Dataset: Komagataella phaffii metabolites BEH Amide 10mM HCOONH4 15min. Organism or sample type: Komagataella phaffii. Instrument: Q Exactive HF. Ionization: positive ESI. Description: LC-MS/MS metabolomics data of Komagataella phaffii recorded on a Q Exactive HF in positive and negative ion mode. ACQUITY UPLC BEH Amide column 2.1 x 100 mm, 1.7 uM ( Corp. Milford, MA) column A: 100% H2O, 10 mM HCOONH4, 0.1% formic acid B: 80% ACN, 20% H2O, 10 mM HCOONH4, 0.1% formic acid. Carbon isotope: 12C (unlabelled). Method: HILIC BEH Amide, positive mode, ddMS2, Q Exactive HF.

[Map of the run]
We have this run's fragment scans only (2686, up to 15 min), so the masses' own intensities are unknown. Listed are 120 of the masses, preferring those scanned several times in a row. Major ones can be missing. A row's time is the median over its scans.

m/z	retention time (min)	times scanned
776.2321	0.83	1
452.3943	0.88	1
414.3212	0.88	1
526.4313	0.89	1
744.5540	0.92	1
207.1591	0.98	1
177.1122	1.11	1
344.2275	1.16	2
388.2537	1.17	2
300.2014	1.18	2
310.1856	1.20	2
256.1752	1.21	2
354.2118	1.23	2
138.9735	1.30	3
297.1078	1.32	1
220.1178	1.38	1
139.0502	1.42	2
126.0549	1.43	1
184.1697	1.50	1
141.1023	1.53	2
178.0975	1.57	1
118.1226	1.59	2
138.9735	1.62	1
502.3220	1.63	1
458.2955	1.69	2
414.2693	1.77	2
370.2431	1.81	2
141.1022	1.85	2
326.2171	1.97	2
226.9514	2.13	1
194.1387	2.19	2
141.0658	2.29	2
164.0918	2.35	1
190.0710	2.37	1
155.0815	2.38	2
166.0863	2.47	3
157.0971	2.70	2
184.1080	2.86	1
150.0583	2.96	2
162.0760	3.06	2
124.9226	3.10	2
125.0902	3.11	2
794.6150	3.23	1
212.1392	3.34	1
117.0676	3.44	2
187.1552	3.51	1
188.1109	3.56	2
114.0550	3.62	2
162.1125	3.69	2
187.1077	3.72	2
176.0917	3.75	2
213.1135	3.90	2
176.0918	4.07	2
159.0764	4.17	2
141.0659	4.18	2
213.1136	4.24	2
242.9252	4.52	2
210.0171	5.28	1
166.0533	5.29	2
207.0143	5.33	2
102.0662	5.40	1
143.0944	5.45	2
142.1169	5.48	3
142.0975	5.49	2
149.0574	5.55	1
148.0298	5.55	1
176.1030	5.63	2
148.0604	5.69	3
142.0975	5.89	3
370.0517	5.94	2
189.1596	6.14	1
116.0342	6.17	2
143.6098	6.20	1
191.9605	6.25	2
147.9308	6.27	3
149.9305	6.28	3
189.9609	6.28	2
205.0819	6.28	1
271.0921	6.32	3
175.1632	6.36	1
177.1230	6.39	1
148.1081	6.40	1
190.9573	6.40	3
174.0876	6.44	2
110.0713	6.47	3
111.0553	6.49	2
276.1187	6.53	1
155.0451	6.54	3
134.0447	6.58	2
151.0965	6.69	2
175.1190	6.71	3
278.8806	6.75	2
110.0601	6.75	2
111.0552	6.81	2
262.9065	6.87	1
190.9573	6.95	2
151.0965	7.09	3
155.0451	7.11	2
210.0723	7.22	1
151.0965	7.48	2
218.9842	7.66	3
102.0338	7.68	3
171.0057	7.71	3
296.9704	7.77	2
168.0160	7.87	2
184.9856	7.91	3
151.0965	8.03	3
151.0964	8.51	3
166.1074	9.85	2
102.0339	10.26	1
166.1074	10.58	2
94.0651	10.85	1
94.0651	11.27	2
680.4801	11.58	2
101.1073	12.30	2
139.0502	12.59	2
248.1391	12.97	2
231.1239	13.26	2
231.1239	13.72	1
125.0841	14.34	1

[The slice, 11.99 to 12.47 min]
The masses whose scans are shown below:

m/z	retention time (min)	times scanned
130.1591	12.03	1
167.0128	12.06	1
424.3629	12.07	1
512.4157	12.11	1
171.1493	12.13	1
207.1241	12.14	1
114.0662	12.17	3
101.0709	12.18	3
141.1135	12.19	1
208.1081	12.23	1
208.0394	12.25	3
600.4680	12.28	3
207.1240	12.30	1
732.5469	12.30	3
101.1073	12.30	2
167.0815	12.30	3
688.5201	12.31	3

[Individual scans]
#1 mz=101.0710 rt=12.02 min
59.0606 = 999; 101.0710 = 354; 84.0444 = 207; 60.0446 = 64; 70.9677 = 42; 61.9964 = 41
Ion C4H9N2O+, likely [M+H]+ of C4H8N2O; structure open. (p = 0.79). Likely class: Carboxylic acids and derivatives.
Peak formulas, by exact mass:
- m/z 101.0710 C4H9N2O+ (precursor)
- m/z 84.0444 C4H6NO+ (NH3 lost)
- m/z 60.0446 C2H6NO+ (C2H3N lost)
- m/z 59.0606 C2H7N2+ (C2H2O lost)
Ranked candidates for C4H8N2O [M+H]+:
- N-(1-aminoethylidene)acetamide, CC(=O)N=C(C)N (0.13)
- N-(methyliminomethyl)acetamide, CN=CNC(C)=O (0.05)
- other (0.82)

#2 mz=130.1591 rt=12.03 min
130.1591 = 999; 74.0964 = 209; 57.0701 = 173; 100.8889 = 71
Ion formula C8H20N+; adduct and structure open. (p = 1.00). Likely class: Organonitrogen compounds.
Peak formulas, by exact mass:
- m/z 130.1591 C8H20N+ (precursor)
- m/z 74.0964 C4H12N+ (C4H8 lost)
- m/z 57.0701 C4H9+ (C4H11N lost)

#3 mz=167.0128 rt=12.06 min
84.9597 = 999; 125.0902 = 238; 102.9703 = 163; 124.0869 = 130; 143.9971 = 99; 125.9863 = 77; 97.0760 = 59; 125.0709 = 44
Reads as inorganic or metal-containing ion. (p = 0.80)

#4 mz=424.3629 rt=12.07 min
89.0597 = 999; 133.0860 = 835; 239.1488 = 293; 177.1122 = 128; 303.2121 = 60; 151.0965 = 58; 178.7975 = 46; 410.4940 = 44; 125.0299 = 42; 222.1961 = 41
[M+NH4]+ of C22H46O6; probably Laureth-5, CCCCCCCCCCCCOCCOCCOCCOCCOCCO or a near isomer. (p = 0.76). Likely class: Organooxygen compounds.
Peak formulas, by exact mass:
- m/z 239.1488 C10H23O6+ (C12H27N lost)
- m/z 151.0965 C6H15O4+
Ranked candidates for C22H46O6 [M+NH4]+:
- Laureth-5, CCCCCCCCCCCCOCCOCCOCCOCCOCCO (0.24)
- CCCCCCCCCCC(C)OCCOCCOCCOCCOCCO (0.17)
- CCCCCCCCCC(CC)OCCOCCOCCOCCOCCO (0.09)
- CCCCCCCC(CCCC)OCCOCCOCCOCCOCCO (0.04)
- other (0.46)

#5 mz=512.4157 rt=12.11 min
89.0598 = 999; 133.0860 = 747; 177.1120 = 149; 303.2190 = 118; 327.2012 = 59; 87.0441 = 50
Ion C26H58NO8+, likely [M+NH4]+ of C26H54O8; structure open. (p = 0.95). Likely class: Organooxygen compounds.
Peak formulas, by exact mass:
- m/z 327.2012 C14H31O8+ (C12H27N lost)
- m/z 177.1120 C8H17O4+
- m/z 133.0860 C6H13O3+
- m/z 89.0598 C4H9O2+
- m/z 87.0441 C4H7O2+

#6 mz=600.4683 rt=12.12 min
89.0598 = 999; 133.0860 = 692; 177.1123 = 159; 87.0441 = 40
Polidocanol, CCCCCCCCCCCCOCCOCCOCCOCCOCCOCCOCCOCCOCCO or a close isomer (C30H62O10, [M+NH4]+). (p = 0.92). Likely class: Organooxygen compounds.
Peak formulas, by exact mass:
- m/z 177.1123 C8H17O4+
- m/z 133.0860 C6H13O3+
- m/z 89.0598 C4H9O2+
- m/z 87.0441 C4H7O2+
Ranked candidates for C30H62O10 [M+NH4]+:
- Polidocanol, CCCCCCCCCCCCOCCOCCOCCOCCOCCOCCOCCOCCOCCO (0.42)
- other (0.58)

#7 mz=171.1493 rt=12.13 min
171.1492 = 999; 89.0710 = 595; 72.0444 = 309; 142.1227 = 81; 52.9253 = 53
Ion C9H19N2O+, likely [M+H]+ of C9H18N2O; structure open. (p = 0.94).
Peak formulas, by exact mass:
- m/z 171.1492 C9H19N2O+ (precursor)
- m/z 142.1227 C8H16NO+ (CH3N lost)
- m/z 89.0710 C3H9N2O+ (C6H10 lost)
- m/z 72.0444 C3H6NO+ (C6H13N lost)
Ranked candidates for C9H18N2O [M+H]+:
- 3-Cyclohexyl-1,1-dimethylurea, CN(C)C(=O)NC1CCCCC1 (0.30)
- other (0.70)

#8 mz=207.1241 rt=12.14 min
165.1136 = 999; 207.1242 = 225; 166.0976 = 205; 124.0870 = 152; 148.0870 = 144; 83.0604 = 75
Ion C10H15N4O+, likely [M+H]+ of C10H14N4O; structure open. (p = 0.81).
Peak formulas, by exact mass:
- m/z 207.1242 C10H15N4O+ (precursor)
- m/z 166.0976 C8H12N3O+ (C2H3N lost)
- m/z 165.1136 C8H13N4+ (C2H2O lost)
- m/z 148.0870 C8H10N3+ (C2H5NO lost)
- m/z 124.0870 C6H10N3+ (C4H5NO lost)
- m/z 83.0604 C4H7N2+ (C6H8N2O lost)

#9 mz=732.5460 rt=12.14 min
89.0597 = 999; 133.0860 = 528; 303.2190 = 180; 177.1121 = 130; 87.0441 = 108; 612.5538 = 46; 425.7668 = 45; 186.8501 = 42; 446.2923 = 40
Tentatively CCCCCCCCCCCCOCCOCCOCCOCCOCCOCCOCCOCCOCCOCCOCCOCCO or a related isomer (C36H74O13, [M+NH4]+). (p = 0.52). Likely class: Organooxygen compounds.
Peak formulas, by exact mass:
- m/z 303.2190 C19H29NO2+•
- m/z 177.1121 C8H17O4+
- m/z 133.0860 C6H13O3+
- m/z 89.0597 C4H9O2+
- m/z 87.0441 C4H7O2+
Ranked candidates for C36H74O13 [M+NH4]+:
- CCCCCCCCCCCCOCCOCCOCCOCCOCCOCCOCCOCCOCCOCCOCCOCCO (0.36)
- CCCCCCCCCCCCC(O)COCCOCCOCCOCCOCCOCCOCCOCCOCCOCCOCCO (0.03)
- other (0.61)

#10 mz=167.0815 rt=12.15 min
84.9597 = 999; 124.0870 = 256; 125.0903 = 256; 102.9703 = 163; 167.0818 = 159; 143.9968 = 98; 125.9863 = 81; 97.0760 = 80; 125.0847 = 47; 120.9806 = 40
Low-mass fragments fit 97.0760 C5H9N2+.

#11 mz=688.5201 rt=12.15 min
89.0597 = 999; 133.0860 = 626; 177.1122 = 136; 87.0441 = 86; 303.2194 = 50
Ion C34H74NO12+, likely [M+NH4]+ of C34H70O12; structure open. (p = 0.85). Likely class: Organooxygen compounds.
Peak formulas, by exact mass:
- m/z 177.1122 C8H17O4+
- m/z 133.0860 C6H13O3+
- m/z 89.0597 C4H9O2+
- m/z 87.0441 C4H7O2+
Ranked candidates for C34H70O12 [M+NH4]+:
- CCCCCCCCCCCCOCCOCCOCCOCCOCCOCCOCCOCCOCCOCCOCCO (0.18)
- CCCCCCCCCCC(C)OCCOCCOCCOCCOCCOCCOCCOCCOCCOCCOCCO (in silico) (0.04)
- other (0.78)

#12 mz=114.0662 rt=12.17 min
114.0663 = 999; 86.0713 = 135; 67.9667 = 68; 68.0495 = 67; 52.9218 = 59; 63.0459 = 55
Ion C4H8N3O+, likely [M+H]+ of C4H7N3O; structure open.

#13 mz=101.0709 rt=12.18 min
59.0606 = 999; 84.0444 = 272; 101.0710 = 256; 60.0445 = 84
Ion C4H9N2O+, likely [M+H]+ of C4H8N2O; structure open. (p = 0.91). Likely class: Carboxylic acids and derivatives.
Peak formulas, by exact mass:
- m/z 101.0710 C4H9N2O+ (precursor)
- m/z 84.0444 C4H6NO+ (NH3 lost)
- m/z 60.0445 C2H6NO+ (C2H3N lost)
- m/z 59.0606 C2H7N2+ (C2H2O lost)

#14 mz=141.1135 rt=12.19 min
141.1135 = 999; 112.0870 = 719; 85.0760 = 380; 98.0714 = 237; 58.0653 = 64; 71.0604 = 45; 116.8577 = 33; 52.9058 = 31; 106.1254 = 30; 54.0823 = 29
Methenamine, C6H12N4, [M+H]+, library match (level 2). SMILES C1N2CN3CN1CN(C2)C3. Compound class: Organoheterocyclic compounds > Triazinanes.
Peak formulas, by exact mass:
- m/z 141.1135 C6H13N4+ (precursor)
- m/z 112.0870 C5H10N3+ (CH3N lost)
- m/z 98.0714 C4H8N3+ (C2H5N lost)
- m/z 85.0760 C4H9N2+ (C2H4N2 lost)
- m/z 71.0604 C3H7N2+ (C3H6N2 lost)
- m/z 58.0653 C3H8N+ (C3H5N3 lost)

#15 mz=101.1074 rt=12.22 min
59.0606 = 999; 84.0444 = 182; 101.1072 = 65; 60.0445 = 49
Tentatively cyclopentylhydrazine, NNC1CCCC1 (C5H12N2, [M+H]+). (p = 0.51).
Peak formulas, by exact mass:
- m/z 101.1072 C5H13N2+ (precursor)
- m/z 59.0606 C2H7N2+ (C3H6 lost)
Ranked candidates for C5H12N2 [M+H]+:
- cyclopentylhydrazine, NNC1CCCC1 (0.51)
- other (0.49)

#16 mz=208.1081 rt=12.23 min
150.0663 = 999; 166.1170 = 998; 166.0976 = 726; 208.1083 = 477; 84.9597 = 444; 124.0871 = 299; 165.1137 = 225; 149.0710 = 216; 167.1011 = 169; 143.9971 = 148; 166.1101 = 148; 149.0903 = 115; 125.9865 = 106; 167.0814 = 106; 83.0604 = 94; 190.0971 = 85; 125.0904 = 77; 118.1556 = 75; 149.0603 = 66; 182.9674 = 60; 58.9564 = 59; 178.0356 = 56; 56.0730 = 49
Ion C10H14N3O2+, likely [M+H]+ of C10H13N3O2; structure open. (p = 0.74).
Peak formulas, by exact mass:
- m/z 208.1083 C10H14N3O2+ (precursor)
- m/z 190.0971 C10H12N3O+ (H2O lost)
- m/z 167.0814 C8H11N2O2+ (C2H3N lost)
- m/z 166.1101 C9H14N2O+•
- m/z 166.0976 C8H12N3O+ (C2H2O lost)
- m/z 150.0663 C7H8N3O+ (C3H6O lost)
- m/z 149.0710 C8H9N2O+ (C2H5NO lost)
- m/z 149.0603 C9H9O2+ (CH5N3 lost)
- m/z 124.0871 C6H10N3+ (C4H4O2 lost)
- m/z 83.0604 C4H7N2+ (C6H7NO2 lost)
Ranked candidates for C10H13N3O2 [M+H]+:
- N-(3,4-diaminophenyl)-3-oxobutanamide, CC(=O)CC(=O)Nc1ccc(N)c(N)c1 (0.15)
- N-(3-acetamido-5-aminophenyl)acetamide, CC(=O)Nc1cc(N)cc(NC(C)=O)c1 (0.05)
- other (0.80)

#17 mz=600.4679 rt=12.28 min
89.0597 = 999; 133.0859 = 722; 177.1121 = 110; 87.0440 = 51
Polidocanol, CCCCCCCCCCCCOCCOCCOCCOCCOCCOCCOCCOCCOCCO or a close isomer (C30H62O10, [M+NH4]+). (p = 0.93). Likely class: Organooxygen compounds.
Peak formulas, by exact mass:
- m/z 177.1121 C8H17O4+
- m/z 133.0859 C6H13O3+
- m/z 89.0597 C4H9O2+
- m/z 87.0440 C4H7O2+
Ranked candidates for C30H62O10 [M+NH4]+:
- Polidocanol, CCCCCCCCCCCCOCCOCCOCCOCCOCCOCCOCCOCCOCCO (0.43)
- other (0.57)

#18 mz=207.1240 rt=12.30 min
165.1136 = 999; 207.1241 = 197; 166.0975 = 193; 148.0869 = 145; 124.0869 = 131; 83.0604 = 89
Ion C10H15N4O+, likely [M+H]+ of C10H14N4O; structure open. (p = 0.81).
Peak formulas, by exact mass:
- m/z 207.1241 C10H15N4O+ (precursor)
- m/z 166.0975 C8H12N3O+ (C2H3N lost)
- m/z 165.1136 C8H13N4+ (C2H2O lost)
- m/z 148.0869 C8H10N3+ (C2H5NO lost)
- m/z 124.0869 C6H10N3+ (C4H5NO lost)
- m/z 83.0604 C4H7N2+ (C6H8N2O lost)

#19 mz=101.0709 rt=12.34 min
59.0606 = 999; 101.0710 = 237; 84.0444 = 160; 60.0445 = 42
Ion C4H9N2O+, likely [M+H]+ of C4H8N2O; structure open. (p = 0.91). Likely class: Carboxylic acids and derivatives.
Peak formulas, by exact mass:
- m/z 101.0710 C4H9N2O+ (precursor)
- m/z 84.0444 C4H6NO+ (NH3 lost)
- m/z 60.0445 C2H6NO+ (C2H3N lost)
- m/z 59.0606 C2H7N2+ (C2H2O lost)

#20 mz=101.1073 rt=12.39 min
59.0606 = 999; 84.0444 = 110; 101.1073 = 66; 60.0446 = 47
Ion C5H13N2+, likely [M+H]+ of C5H12N2; structure open. (p = 0.91).
Peak formulas, by exact mass:
- m/z 101.1073 C5H13N2+ (precursor)
- m/z 59.0606 C2H7N2+ (C3H6 lost)

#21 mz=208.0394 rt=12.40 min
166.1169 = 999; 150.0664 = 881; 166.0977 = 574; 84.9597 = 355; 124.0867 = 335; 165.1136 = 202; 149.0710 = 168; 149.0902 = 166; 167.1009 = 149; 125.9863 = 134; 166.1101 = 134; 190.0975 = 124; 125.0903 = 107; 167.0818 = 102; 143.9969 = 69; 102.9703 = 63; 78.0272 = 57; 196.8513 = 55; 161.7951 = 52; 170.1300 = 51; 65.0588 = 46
Unknown.

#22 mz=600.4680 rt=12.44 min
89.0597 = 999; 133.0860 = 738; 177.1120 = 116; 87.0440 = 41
Polidocanol, CCCCCCCCCCCCOCCOCCOCCOCCOCCOCCOCCOCCOCCO or a close isomer (C30H62O10, [M+NH4]+). (p = 0.92). Likely class: Organooxygen compounds.
Peak formulas, by exact mass:
- m/z 177.1120 C8H17O4+
- m/z 133.0860 C6H13O3+
- m/z 89.0597 C4H9O2+
- m/z 87.0440 C4H7O2+
Ranked candidates for C30H62O10 [M+NH4]+:
- Polidocanol, CCCCCCCCCCCCOCCOCCOCCOCCOCCOCCOCCOCCOCCO (0.42)
- other (0.58)

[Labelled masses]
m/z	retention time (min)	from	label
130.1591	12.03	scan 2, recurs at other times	C8H20N+ (perhaps background, or a peak's tail)
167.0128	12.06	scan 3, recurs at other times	probably an inorganic or metal-containing ion (perhaps background, or a peak's tail)
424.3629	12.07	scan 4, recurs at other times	likely Laureth-5 or an isomer, C22H46O6 [M+NH4]+, usually a lab contaminant (perhaps background, or a peak's tail)
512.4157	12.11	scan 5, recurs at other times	probably C26H54O8 [M+NH4]+ (perhaps background, or a peak's tail)
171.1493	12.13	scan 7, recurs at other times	probably C9H18N2O [M+H]+ (perhaps background, or a peak's tail)
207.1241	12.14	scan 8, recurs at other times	probably C10H14N4O [M+H]+ (perhaps background, or a peak's tail)
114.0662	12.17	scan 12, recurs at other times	probably C4H7N3O [M+H]+ (perhaps background, or a peak's tail)
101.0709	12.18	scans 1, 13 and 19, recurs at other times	probably C4H8N2O [M+H]+ (perhaps background, or a peak's tail)
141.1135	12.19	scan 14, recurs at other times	putatively Methenamine, C6H12N4 [M+H]+, usually a lab contaminant (perhaps background, or a peak's tail)
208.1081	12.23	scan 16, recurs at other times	probably C10H13N3O2 [M+H]+ (perhaps background, or a peak's tail)
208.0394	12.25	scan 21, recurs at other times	unassigned (perhaps background, or a peak's tail)
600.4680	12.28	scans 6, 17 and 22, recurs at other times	Polidocanol or an isomer, C30H62O10 [M+NH4]+, usually a lab contaminant (perhaps background, or a peak's tail)
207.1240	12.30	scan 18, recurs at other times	probably C10H14N4O [M+H]+ (perhaps background, or a peak's tail)
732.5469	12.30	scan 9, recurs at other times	tentatively CCCCCCCCCCCCOCCOCCOCCOCCOCCOCCOCCOCCOCCOCCOCCOCCO or an isomer, C36H74O13 [M+NH4]+, usually a lab contaminant (perhaps background, or a peak's tail)
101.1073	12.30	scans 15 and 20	tentatively cyclopentylhydrazine, C5H12N2 [M+H]+
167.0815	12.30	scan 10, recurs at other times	unassigned (perhaps background, or a peak's tail)
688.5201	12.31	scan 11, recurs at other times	probably C34H70O12 [M+NH4]+ (perhaps background, or a peak's tail)